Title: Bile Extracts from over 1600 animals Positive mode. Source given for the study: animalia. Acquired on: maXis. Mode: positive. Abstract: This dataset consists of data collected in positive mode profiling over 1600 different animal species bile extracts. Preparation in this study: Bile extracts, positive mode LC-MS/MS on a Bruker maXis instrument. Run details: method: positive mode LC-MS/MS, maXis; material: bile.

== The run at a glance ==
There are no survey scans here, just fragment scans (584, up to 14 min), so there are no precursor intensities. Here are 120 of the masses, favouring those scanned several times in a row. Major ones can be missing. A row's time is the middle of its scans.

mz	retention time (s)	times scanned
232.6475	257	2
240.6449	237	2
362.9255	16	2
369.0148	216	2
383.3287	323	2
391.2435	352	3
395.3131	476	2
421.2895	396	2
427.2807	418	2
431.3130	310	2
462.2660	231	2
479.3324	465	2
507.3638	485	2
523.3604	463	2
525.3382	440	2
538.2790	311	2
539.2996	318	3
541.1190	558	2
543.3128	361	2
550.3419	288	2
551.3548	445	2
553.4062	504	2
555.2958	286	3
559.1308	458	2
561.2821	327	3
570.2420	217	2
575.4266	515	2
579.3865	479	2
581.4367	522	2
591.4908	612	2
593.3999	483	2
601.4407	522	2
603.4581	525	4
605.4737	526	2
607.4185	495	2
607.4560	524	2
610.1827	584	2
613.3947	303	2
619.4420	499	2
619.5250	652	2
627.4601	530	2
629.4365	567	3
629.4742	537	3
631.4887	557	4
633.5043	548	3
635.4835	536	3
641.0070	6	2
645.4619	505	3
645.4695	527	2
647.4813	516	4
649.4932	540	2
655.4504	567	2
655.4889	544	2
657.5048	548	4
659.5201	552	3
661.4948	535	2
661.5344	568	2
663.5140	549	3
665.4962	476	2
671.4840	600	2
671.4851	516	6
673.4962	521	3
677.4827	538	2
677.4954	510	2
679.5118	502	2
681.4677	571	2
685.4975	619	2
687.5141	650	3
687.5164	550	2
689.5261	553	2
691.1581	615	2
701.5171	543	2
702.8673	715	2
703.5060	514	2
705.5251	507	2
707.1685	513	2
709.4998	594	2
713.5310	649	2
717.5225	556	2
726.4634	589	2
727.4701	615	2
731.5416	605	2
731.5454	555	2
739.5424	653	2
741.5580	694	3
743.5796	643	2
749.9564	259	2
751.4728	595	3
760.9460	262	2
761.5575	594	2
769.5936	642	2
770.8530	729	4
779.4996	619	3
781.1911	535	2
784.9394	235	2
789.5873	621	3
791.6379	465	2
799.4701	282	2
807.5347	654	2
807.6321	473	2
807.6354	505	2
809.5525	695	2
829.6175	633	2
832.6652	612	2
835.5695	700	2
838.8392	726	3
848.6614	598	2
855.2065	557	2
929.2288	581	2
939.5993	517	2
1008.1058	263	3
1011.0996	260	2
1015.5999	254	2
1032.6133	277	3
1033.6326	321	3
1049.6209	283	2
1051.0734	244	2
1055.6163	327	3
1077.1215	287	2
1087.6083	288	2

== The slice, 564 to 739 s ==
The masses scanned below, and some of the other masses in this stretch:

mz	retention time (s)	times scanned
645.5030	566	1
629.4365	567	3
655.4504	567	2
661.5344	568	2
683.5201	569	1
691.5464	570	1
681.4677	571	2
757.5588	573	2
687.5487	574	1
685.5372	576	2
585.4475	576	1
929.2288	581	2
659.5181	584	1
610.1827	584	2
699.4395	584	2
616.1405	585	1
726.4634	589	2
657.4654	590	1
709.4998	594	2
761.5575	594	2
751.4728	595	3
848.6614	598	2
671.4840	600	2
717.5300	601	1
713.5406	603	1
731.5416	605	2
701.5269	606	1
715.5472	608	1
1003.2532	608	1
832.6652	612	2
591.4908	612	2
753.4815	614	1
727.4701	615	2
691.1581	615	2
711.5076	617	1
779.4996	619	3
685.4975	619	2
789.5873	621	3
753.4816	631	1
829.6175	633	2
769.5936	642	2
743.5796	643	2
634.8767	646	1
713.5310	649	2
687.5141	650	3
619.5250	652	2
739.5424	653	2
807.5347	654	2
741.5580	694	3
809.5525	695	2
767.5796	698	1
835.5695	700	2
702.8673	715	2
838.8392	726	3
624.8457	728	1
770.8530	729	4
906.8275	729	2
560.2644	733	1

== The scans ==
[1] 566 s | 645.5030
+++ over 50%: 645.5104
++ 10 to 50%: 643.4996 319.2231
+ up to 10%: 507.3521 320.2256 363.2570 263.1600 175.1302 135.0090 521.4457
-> Ion formula probably C38H70NaO6+. This scan alone may not settle the call.

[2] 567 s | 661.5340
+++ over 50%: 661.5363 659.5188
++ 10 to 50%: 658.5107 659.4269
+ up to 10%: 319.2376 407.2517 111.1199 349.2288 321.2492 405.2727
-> Formula candidates: C36H73N2O8+, score 0.13. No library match.

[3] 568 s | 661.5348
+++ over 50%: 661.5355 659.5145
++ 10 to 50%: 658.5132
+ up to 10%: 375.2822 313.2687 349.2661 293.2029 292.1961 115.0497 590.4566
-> Ion formula probably C41H73O6+. This scan alone may not settle the call.

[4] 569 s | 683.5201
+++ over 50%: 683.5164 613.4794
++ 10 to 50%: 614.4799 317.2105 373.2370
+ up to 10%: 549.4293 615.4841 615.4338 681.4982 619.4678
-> Ion formula probably C41H72NaO6+.
Fragment ions:
549.4293 = C35H58NaO3+
683.5164 = C41H72NaO6+ (precursor)

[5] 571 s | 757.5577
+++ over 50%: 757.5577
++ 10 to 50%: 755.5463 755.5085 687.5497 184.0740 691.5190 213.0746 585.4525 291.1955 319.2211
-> No formula scored well. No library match.

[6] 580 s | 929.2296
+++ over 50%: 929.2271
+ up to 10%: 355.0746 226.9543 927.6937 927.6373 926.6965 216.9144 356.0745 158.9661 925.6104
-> Likely siloxane background ion. This scan alone may not settle the call.

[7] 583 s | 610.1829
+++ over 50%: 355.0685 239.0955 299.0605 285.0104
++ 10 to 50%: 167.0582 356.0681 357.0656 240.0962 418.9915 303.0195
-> Likely siloxane background ion.

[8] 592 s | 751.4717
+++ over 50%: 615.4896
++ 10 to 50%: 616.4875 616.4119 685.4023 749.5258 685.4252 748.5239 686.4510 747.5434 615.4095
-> Ion formula probably C40H73KO8P+. Another ion of the same compound would help confirm this.
Fragment ions:
685.4023 = C38H63KO6P+
685.4252 = C35H67KO8P+ (C5H6 lost)

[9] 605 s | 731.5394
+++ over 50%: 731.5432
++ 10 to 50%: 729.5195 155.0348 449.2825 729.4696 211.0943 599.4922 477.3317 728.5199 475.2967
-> Ion formula probably C40H77NO8P+. The selected precursor is its M+1 isotope peak.

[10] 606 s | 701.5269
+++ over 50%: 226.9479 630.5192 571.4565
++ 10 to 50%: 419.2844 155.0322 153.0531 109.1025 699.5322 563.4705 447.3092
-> Low-mass fragments fit 109.1025 C8H13+. No formula scored well. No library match.

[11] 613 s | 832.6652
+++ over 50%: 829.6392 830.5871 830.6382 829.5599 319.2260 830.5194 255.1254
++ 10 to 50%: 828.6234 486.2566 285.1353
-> Ion formula probably C48H91NNaO8+. Another ion of the same compound would help confirm this.

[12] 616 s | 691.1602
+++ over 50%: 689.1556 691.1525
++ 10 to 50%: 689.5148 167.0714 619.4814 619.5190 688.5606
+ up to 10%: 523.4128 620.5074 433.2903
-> Formula candidates: C35H31O15+, score 0.09. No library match.

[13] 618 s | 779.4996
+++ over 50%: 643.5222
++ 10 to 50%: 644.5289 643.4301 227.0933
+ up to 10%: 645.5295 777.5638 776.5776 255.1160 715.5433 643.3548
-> Ion formula probably C42H77KO8P+. Another ion of the same compound would help confirm this.

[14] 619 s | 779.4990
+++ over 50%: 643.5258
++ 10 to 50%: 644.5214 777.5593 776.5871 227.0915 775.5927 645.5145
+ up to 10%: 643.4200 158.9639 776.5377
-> The ion is C42H77KO8P+. Another ion of the same compound would help confirm this.
Fragment ions:
227.0915 = C11H15O5+
643.4200 = C37H65KO4P+

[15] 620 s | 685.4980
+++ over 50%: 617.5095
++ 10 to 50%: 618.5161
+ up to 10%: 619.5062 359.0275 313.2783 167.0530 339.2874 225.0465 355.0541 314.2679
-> Likely siloxane background ion. This scan alone may not settle the call.

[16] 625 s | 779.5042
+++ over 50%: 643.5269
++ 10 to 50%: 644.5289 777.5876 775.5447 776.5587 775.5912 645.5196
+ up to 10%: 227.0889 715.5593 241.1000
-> Ion formula probably C42H77KO8P+. Another ion of the same compound would help confirm this.
Fragment ions:
227.0889 = C11H15O5+
643.5269 = C41H71O5+

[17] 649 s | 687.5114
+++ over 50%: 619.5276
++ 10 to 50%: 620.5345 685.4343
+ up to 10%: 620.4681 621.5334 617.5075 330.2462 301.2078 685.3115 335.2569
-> Likely inorganic or metal-containing ion.

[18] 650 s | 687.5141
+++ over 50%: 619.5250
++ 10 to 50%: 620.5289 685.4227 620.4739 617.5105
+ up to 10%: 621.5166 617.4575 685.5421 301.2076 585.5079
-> Likely inorganic or metal-containing ion.

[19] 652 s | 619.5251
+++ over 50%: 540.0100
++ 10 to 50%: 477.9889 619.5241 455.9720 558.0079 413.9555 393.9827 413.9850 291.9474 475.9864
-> Ion formula probably C39H71O5+. Another ion of the same compound would help confirm this. Much of the strong signal is not assigned to this ion.

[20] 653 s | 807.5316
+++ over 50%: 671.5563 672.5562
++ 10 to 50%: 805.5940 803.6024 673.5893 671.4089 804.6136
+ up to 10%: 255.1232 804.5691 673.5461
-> Ion formula probably C44H81KO8P+. Another ion of the same compound would help confirm this.
Fragment ions:
255.1232 = C13H19O5+
671.4089 = C34H65KO8P+

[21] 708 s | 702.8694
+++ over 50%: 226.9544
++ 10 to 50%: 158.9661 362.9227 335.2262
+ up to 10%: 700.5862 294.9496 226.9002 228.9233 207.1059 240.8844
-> Probably not a sample metabolite as such: salt cluster ion, C10O10F15Na6+.

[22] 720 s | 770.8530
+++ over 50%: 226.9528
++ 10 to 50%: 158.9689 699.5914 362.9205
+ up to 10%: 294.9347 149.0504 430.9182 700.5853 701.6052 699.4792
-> Likely salt cluster ion.

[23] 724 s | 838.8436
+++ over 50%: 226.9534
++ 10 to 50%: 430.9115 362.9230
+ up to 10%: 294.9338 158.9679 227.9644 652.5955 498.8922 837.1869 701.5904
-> Likely salt cluster ion.

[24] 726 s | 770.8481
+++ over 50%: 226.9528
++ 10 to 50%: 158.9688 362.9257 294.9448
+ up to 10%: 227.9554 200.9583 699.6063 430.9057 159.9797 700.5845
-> Likely salt cluster ion.

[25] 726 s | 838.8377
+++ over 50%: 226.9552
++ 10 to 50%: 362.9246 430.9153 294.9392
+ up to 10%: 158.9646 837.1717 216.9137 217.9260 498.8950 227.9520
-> Likely salt cluster ion.

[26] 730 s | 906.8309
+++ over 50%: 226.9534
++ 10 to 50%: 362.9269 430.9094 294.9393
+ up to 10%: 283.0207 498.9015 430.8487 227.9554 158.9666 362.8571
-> Likely salt cluster ion. This scan alone may not settle the call.

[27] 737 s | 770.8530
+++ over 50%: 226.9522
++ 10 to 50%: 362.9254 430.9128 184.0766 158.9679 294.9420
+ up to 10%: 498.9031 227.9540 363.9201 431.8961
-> Likely salt cluster ion. This scan alone may not settle the call.

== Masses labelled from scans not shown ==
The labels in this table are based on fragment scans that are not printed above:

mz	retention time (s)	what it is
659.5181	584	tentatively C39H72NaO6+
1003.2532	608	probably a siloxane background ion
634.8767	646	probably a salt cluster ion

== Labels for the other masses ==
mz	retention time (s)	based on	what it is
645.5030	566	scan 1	tentatively C38H70NaO6+
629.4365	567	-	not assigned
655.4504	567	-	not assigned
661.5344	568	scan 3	tentatively C41H73O6+
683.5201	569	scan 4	tentatively C41H72NaO6+
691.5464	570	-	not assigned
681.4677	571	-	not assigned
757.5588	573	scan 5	not assigned
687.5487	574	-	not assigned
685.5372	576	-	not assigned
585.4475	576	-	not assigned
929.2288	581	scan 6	probably a siloxane background ion
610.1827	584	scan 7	probably a siloxane background ion
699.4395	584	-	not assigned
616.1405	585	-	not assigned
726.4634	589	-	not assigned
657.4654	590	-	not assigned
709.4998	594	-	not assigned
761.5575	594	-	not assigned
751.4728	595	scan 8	tentatively C40H73KO8P+
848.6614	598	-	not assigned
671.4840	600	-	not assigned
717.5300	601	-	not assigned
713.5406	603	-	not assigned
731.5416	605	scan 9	perhaps an isotope peak of C40H77NO8P+
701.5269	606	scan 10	not assigned
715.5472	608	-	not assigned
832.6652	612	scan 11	tentatively C48H91NNaO8+
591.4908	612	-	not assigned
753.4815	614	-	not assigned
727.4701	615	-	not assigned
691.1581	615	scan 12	not assigned
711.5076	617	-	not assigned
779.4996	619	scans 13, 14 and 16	tentatively C42H77KO8P+
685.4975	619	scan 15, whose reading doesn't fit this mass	not assigned
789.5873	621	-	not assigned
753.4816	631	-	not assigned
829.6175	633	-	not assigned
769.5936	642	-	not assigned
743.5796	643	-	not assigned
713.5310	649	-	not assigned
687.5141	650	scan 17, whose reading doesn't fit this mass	not assigned
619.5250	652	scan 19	tentatively C39H71O5+ (the spectrum may be mixed)
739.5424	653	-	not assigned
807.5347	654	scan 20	tentatively C44H81KO8P+
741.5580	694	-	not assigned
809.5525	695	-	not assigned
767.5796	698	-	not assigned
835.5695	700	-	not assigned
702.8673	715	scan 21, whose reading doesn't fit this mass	not assigned
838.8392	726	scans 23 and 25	probably a salt cluster ion
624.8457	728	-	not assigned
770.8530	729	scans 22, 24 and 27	probably a salt cluster ion
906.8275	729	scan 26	probably a salt cluster ion
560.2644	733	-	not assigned